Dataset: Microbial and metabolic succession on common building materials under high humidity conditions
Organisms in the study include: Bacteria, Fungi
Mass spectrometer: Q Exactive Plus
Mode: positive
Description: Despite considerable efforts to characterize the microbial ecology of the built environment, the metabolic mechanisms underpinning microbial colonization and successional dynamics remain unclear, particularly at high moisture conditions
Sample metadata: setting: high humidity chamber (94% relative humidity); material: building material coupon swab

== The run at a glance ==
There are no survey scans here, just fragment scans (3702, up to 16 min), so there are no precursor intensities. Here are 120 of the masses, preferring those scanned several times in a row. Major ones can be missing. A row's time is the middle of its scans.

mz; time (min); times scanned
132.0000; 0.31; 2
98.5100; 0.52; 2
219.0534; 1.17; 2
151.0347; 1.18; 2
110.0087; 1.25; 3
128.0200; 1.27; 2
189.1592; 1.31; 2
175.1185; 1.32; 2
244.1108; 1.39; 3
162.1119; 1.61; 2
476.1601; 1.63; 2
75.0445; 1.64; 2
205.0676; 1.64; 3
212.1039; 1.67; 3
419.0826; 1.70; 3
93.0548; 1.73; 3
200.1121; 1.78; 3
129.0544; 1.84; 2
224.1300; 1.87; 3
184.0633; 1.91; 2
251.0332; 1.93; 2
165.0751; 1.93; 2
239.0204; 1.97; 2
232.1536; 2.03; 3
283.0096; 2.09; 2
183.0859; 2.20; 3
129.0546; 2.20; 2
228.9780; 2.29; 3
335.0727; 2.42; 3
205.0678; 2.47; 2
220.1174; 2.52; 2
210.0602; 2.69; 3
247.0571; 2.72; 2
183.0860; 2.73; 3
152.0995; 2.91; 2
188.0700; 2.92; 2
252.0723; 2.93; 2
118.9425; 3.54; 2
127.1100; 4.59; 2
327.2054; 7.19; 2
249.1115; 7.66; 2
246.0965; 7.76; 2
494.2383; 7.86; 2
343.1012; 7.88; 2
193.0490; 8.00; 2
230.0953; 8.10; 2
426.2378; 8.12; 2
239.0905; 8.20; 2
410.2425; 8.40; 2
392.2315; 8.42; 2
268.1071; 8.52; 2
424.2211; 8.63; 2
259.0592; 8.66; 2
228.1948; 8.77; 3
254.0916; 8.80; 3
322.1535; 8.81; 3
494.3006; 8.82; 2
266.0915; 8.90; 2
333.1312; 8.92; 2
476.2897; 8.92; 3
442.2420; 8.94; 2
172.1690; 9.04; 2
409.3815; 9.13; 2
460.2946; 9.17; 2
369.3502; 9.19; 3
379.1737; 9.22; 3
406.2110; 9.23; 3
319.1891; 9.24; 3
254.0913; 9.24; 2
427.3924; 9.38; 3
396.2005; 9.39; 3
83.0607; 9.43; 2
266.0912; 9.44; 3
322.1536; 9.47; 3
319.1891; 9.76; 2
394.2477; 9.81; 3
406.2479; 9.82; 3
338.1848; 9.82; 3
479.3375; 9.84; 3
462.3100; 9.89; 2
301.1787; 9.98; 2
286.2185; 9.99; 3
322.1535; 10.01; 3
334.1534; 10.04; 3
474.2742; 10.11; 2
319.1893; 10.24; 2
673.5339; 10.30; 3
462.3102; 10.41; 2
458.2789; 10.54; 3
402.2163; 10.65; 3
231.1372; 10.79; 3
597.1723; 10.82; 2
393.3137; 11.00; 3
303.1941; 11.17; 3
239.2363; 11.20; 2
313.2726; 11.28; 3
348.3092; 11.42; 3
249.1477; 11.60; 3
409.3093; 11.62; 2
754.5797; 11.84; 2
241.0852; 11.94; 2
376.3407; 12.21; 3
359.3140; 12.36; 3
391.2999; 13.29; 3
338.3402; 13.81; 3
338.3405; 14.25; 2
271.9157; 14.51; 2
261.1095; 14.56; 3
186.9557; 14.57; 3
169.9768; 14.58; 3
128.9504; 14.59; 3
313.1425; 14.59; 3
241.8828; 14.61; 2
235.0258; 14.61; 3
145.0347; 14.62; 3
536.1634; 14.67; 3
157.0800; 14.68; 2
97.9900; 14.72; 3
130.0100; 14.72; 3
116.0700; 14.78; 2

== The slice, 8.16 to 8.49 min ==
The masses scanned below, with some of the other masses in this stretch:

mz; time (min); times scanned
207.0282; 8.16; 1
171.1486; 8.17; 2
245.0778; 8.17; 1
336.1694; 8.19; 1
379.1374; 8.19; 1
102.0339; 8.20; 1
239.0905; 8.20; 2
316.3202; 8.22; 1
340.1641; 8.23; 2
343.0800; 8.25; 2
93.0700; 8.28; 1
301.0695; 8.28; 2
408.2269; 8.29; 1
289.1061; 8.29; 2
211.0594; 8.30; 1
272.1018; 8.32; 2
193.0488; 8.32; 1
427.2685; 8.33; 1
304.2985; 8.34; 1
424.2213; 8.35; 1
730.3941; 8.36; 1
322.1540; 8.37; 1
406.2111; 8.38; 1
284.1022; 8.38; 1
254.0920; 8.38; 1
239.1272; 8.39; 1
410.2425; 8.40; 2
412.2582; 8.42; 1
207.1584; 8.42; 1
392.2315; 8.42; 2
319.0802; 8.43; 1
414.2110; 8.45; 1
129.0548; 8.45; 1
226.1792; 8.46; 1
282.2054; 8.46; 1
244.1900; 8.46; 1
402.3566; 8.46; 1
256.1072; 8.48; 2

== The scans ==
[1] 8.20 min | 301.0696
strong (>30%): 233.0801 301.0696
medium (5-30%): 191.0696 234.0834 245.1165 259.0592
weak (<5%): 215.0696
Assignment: Composition C16H13O6+; not identified further.
Assigned peaks: 259.0592 C14H11O5+ (C2H2O lost); 301.0696 C16H13O6+ precursor

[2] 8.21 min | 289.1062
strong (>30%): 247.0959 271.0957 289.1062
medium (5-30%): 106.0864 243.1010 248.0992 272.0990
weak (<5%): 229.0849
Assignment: C16H17O5+; most likely C16H16O5 as [M+H]+. No structure assigned.
Possible structures for C16H16O5 [M+H]+ (probability): 7% COc1cc(O)cc2cc3c(c(O)c12)C(=O)CC(C)(O)C3; 4% Torosachrysone, COc1cc(O)c2c(O)c3c(cc2c1)CC(C)(O)CC3=O; 89% other
Assigned peaks: 243.1010 C15H15O3+ (CH2O2 lost); 247.0959 C14H15O4+ (C2H2O lost); 271.0957 C16H15O4+ (H2O lost); 289.1062 C16H17O5+ precursor

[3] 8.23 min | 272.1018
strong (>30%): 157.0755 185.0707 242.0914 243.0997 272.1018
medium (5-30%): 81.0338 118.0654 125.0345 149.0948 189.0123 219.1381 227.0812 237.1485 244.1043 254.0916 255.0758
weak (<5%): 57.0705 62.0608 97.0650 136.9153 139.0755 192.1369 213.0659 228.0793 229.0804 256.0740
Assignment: C14H14N3O3+; most likely C14H13N3O3 as [M+H]+. No structure assigned.
Possible structures for C14H13N3O3 [M+H]+ (probability): 11% O=C1NC(CO)C(O)=NC1=Cc1c[nH]c2ccccc12 (in silico); 7% 3-(2-hydroxyethylamino)-4-(1H-indol-3-yl)pyrrole-2,5-dione, O=C1NC(=O)C(c2c[nH]c3ccccc23)=C1NCCO; 82% other
Assigned peaks: 81.0338 C5H5O+; 118.0654 C8H8N+; 125.0345 C5H5N2O2+; 157.0755 C10H9N2+; 185.0707 C11H9N2O+ (C3H5NO2 lost); 213.0659 C12H9N2O2+ (C2H5NO lost); 227.0812 C13H11N2O2+ (CH3NO lost); 242.0914 C13H12N3O2+ (CH2O lost); 243.0997 C13H13N3O2+•; 254.0916 C14H12N3O2+ (H2O lost); 255.0758 C14H11N2O3+ (NH3 lost); 272.1018 C14H14N3O3+ precursor

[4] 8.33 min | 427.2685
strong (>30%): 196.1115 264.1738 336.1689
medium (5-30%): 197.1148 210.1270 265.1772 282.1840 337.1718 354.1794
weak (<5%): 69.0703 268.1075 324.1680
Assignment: Composition C24H35N4O3+; not identified further. Another ion of the same compound would help confirm this.
Assigned peaks: 196.1115 C14H14N+; 210.1270 C15H16N+; 264.1738 C19H22N+; 282.1840 C19H24NO+; 354.1794 C20H24N3O3+ (C4H11N lost)

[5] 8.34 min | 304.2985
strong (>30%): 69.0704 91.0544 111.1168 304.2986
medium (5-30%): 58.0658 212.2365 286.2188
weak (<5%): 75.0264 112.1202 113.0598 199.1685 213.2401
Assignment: [M]+ of C21H38N: Benzododecinium, CCCCCCCCCCCC[N+](C)(C)Cc1ccccc1, or an isomer much like it. Class: Benzene and substituted derivatives.
Assigned peaks: 58.0658 C3H8N+; 69.0704 C5H9+; 91.0544 C7H7+; 111.1168 C8H15+; 212.2365 C14H30N+ (C7H8 lost); 304.2986 C21H38N+ precursor

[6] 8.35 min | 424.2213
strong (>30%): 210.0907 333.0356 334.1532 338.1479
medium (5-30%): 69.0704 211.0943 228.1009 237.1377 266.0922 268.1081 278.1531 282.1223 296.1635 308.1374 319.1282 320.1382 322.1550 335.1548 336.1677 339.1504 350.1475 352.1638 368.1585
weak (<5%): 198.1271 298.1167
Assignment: C24H30N3O4+; most likely C24H29N3O4 as [M+H]+. No structure assigned.
Assigned peaks: 69.0704 C5H9+; 210.0907 C14H12NO+; 228.1009 C14H14NO2+; 237.1377 C16H17N2+; 266.0922 C15H12N3O2+; 268.1081 C15H14N3O2+; 278.1531 C19H20NO+; 282.1223 C16H16N3O2+; 296.1635 C19H22NO2+; 308.1374 C18H18N3O2+; 320.1382 C19H18N3O2+; 322.1550 C19H20N3O2+; 334.1532 C20H20N3O2+ (C4H10O2 lost); 338.1479 C19H20N3O3+ (C5H10O lost); 352.1638 C20H22N3O3+ (C4H8O lost); 368.1585 C20H22N3O4+ (C4H8 lost)

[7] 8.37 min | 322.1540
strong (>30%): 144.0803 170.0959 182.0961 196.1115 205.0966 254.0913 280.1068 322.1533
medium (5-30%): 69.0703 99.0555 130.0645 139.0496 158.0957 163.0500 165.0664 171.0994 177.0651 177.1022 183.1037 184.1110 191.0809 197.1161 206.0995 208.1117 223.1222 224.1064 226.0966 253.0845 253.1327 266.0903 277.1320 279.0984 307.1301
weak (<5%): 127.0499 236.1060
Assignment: Composition C19H20N3O2+; not identified further.
Assigned peaks: 69.0703 C5H9+; 99.0555 C4H7N2O+; 130.0645 C9H8N+; 139.0496 C6H7N2O2+; 144.0803 C10H10N+; 158.0957 C11H12N+; 163.0500 C8H7N2O2+; 165.0664 C8H9N2O2+; 170.0959 C12H12N+; 177.0651 C9H9N2O2+; 177.1022 C10H13N2O+; 182.0961 C13H12N+; 183.1037 C13H13N+•; 184.1110 C13H14N+; 191.0809 C10H11N2O2+; 196.1115 C14H14N+; 205.0966 C11H13N2O2+; 208.1117 C15H14N+; 223.1222 C15H15N2+ (C4H5NO2 lost); 224.1064 C15H14NO+ (C4H6N2O lost); 226.0966 C13H12N3O+ (C6H8O lost); 236.1060 C16H14NO+ (C3H6N2O lost); 253.1327 C16H17N2O+ (C3H3NO lost); 254.0913 C14H12N3O2+ (C5H8 lost); 277.1320 C18H17N2O+ (CH3NO lost); 279.0984 C16H13N3O2+•; 280.1068 C16H14N3O2+ (C3H6 lost); 322.1533 C19H20N3O2+ precursor

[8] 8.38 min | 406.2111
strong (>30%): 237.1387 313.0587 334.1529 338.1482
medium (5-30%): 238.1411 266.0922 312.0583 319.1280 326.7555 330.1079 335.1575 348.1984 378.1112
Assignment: Comes out with scan 6, and together they fit one molecule, C24H29N3O4, as [M+H]+ there and [M+H-H2O]+ here. So this ion is probably C24H28N3O3+.
Assigned peaks: 237.1387 C16H17N2+; 266.0922 C15H12N3O2+; 334.1529 C20H20N3O2+ (C4H8O lost); 338.1482 C19H20N3O3+ (C5H8 lost)

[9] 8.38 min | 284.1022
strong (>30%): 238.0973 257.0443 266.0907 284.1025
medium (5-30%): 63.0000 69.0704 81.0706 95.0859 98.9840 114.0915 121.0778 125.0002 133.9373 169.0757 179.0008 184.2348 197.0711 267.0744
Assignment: Composition C15H14N3O3+; not identified further.
Assigned peaks: 69.0704 C5H9+; 81.0706 C6H9+; 169.0757 C11H9N2+; 197.0711 C12H9N2O+ (C3H5NO2 lost); 238.0973 C14H12N3O+ (CH2O2 lost); 266.0907 C15H12N3O2+ (H2O lost); 284.1025 C15H14N3O3+ precursor

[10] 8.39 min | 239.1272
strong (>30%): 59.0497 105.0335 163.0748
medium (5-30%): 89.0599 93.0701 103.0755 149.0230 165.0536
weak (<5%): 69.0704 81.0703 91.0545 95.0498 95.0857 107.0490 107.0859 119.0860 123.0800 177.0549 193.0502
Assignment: C13H19O4+; most likely C13H18O4 as [M+H]+. No structure assigned.
Possible structures for C13H18O4 [M+H]+ (probability): 14% 2-[2-(2-methoxyethoxy)ethoxy]-1-phenylethanone, COCCOCCOCC(=O)c1ccccc1; 9% 1-(2-hydroxypropoxy)propan-2-yl benzoate, CC(O)COCC(C)OC(=O)c1ccccc1; 77% other
Assigned peaks: 59.0497 C3H7O+; 81.0703 C6H9+; 89.0599 C4H9O2+; 91.0545 C7H7+; 93.0701 C7H9+; 95.0857 C7H11+; 103.0755 C5H11O2+; 105.0335 C7H5O+; 123.0800 C8H11O+; 163.0748 C10H11O2+ (C3H8O2 lost); 165.0536 C9H9O3+ (C4H10O lost); 177.0549 C10H9O3+

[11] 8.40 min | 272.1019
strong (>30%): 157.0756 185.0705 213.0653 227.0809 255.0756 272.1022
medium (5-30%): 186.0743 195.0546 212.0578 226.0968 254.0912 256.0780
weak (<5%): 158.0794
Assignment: Composition C14H14N3O3+; not identified further.
Assigned peaks: 157.0756 C10H9N2+; 185.0705 C11H9N2O+ (C3H5NO2 lost); 195.0546 C12H7N2O+ (C2H7NO2 lost); 213.0653 C12H9N2O2+ (C2H5NO lost); 226.0968 C13H12N3O+ (CH2O2 lost); 227.0809 C13H11N2O2+ (CH3NO lost); 254.0912 C14H12N3O2+ (H2O lost); 255.0756 C14H11N2O3+ (NH3 lost); 272.1022 C14H14N3O3+ precursor

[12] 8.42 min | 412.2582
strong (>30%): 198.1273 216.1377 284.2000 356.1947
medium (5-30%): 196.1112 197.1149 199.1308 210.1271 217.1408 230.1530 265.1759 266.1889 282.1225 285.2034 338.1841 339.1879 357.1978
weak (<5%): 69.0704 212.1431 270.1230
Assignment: C24H34N3O3+; most likely C24H33N3O3 as [M+H]+. No structure assigned. Class: Carboxylic acids and derivatives.
Assigned peaks: 69.0704 C5H9+; 196.1112 C14H14N+; 197.1149 C9H15N3O2+•; 198.1273 C14H16N+; 210.1271 C15H16N+; 212.1431 C15H18N+; 216.1377 C14H18NO+; 230.1530 C15H20NO+; 266.1889 C19H24N+; 270.1230 C15H16N3O2+; 282.1225 C16H16N3O2+; 284.2000 C19H26NO+; 338.1841 C20H24N3O2+ (C4H10O lost); 356.1947 C20H26N3O3+ (C4H8 lost)

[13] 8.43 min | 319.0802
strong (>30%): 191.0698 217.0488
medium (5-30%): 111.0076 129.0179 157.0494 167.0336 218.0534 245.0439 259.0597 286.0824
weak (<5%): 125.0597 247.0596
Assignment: Best ion formula, uncertain: C16H15O7+.
Assigned peaks: 111.0076 C5H3O3+; 125.0597 C7H9O2+; 129.0179 C5H5O4+; 157.0494 C7H9O4+; 167.0336 C8H7O4+; 191.0698 C11H11O3+; 217.0488 C12H9O4+; 245.0439 C13H9O5+ (C3H6O2 lost); 259.0597 C14H11O5+ (C2H4O2 lost)

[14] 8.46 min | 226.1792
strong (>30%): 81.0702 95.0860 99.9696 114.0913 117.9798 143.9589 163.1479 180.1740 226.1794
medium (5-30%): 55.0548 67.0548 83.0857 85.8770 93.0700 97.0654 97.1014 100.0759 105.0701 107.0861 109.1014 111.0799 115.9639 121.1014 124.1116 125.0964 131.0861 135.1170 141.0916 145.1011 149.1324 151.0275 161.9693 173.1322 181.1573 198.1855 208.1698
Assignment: Composition C13H24NO2+; not identified further.
Assigned peaks: 55.0548 C4H7+; 67.0548 C5H7+; 81.0702 C6H9+; 83.0857 C6H11+; 93.0700 C7H9+; 95.0860 C7H11+; 97.0654 C6H9O+; 97.1014 C7H13+; 100.0759 C5H10NO+; 105.0701 C8H9+; 107.0861 C8H11+; 109.1014 C8H13+; 111.0799 C7H11O+; 114.0913 C6H12NO+; 121.1014 C9H13+; 124.1116 C8H14N+; 125.0964 C8H13O+; 131.0861 C10H11+; 135.1170 C10H15+ (C3H9NO2 lost); 141.0916 C8H13O2+ (C5H11N lost); 145.1011 C11H13+; 149.1324 C11H17+ (C2H7NO2 lost); 163.1479 C12H19+ (CH5NO2 lost); 173.1322 C13H17+ (2 H2O + NH3 lost); 180.1740 C12H22N+ (CH2O2 lost); 198.1855 C12H24NO+ (CO lost); 208.1698 C13H22NO+ (H2O lost); 226.1794 C13H24NO2+ precursor

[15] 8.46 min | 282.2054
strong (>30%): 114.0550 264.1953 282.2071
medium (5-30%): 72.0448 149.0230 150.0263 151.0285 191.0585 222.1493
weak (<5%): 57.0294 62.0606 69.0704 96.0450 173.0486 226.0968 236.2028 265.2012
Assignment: Composition C16H28NO3+; not identified further.
Assigned peaks: 62.0606 C2H8NO+; 69.0704 C5H9+; 72.0448 C3H6NO+; 96.0450 C5H6NO+; 114.0550 C5H8NO2+; 222.1493 C13H20NO2+ (C3H8O lost); 264.1953 C16H26NO2+ (H2O lost); 282.2071 C16H28NO3+ precursor

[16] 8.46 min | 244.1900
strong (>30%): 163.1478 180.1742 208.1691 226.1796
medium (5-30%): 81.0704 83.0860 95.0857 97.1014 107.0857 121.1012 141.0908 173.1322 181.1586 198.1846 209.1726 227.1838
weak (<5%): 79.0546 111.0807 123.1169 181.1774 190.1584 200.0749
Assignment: C13H26NO3+; most likely C13H25NO3 as [M+H]+. No structure assigned. Class: Fatty Acyls.
Possible structures for C13H25NO3 [M+H]+ (probability): 21% 13-amino-13-oxotridecanoic acid, NC(=O)CCCCCCCCCCCC(=O)O (in silico); 79% other
Assigned peaks: 81.0704 C6H9+; 83.0860 C6H11+; 95.0857 C7H11+; 97.1014 C7H13+; 107.0857 C8H11+; 121.1012 C9H13+; 141.0908 C8H13O2+; 163.1478 C12H19+; 173.1322 C13H17+; 180.1742 C12H22N+ (CH2O2 + H2O lost); 181.1586 C12H21O+ (CH5NO2 lost); 198.1846 C12H24NO+ (CH2O2 lost); 208.1691 C13H22NO+ (2 H2O lost); 226.1796 C13H24NO2+ (H2O lost)

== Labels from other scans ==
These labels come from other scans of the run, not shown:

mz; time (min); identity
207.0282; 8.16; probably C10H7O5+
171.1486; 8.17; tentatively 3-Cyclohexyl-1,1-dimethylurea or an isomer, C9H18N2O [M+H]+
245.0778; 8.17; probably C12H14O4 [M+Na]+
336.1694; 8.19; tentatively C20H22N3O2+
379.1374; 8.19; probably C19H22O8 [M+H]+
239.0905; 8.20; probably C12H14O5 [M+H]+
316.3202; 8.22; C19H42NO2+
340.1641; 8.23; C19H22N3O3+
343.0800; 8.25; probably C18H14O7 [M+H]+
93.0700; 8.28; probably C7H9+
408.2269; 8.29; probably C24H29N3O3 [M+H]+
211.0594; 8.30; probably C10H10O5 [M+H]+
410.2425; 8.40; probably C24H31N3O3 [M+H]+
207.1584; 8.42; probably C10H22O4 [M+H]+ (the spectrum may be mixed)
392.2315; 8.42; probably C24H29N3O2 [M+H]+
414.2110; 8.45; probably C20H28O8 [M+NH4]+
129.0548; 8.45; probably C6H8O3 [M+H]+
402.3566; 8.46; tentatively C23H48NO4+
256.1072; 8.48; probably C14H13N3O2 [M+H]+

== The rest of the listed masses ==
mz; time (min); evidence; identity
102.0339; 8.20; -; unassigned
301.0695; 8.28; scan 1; C16H13O6+
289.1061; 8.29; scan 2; probably C16H16O5 [M+H]+
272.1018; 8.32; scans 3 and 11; probably C14H13N3O3 [M+H]+
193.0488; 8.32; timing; probably [M+H-H2O]+ of the molecule that gives 211.0594 (C10H10O5)
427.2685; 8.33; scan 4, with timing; probably [M+NH4]+ of the molecule that gives 410.2425 (C24H31N3O3)
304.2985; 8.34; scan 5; Benzododecinium or an isomer, C21H38N [M]+, usually a lab contaminant
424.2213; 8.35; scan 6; probably C24H29N3O4 [M+H]+
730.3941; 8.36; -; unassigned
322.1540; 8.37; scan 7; C19H20N3O2+
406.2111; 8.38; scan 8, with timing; probably [M+H-H2O]+ of the molecule that gives 424.2213 (C24H29N3O4)
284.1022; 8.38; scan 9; C15H14N3O3+
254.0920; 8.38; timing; probably [M+H-H2O]+ of the molecule that gives 272.1018 (C14H13N3O3)
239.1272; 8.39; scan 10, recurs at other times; probably C13H18O4 [M+H]+ (perhaps background, or a peak's tail)
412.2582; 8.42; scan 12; probably C24H33N3O3 [M+H]+
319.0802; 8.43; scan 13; tentatively C16H15O7+
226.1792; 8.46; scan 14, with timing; probably [M+H-H2O]+ of the molecule that gives 244.1900 (C13H25NO3)
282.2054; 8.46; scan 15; C16H28NO3+
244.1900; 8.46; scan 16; probably C13H25NO3 [M+H]+

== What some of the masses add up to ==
- At 8.30 min, 2 masses probably come from one molecule, C10H10O5: 211.0594 [M+H]+ and 193.0488 [M+H-H2O]+.
- At 8.32 min, 2 masses probably come from one molecule, C14H13N3O3: 272.1018 [M+H]+ and 254.0920 [M+H-H2O]+.
- At 8.35 min, 2 masses probably come from one molecule, C24H29N3O4: 424.2213 [M+H]+ and 406.2111 [M+H-H2O]+.
- At 8.40 min, 2 masses probably come from one molecule, C24H31N3O3: 410.2425 [M+H]+ and 427.2685 [M+NH4]+.
- At 8.46 min, 2 masses probably come from one molecule, C13H25NO3: 244.1900 [M+H]+ and 226.1792 [M+H-H2O]+.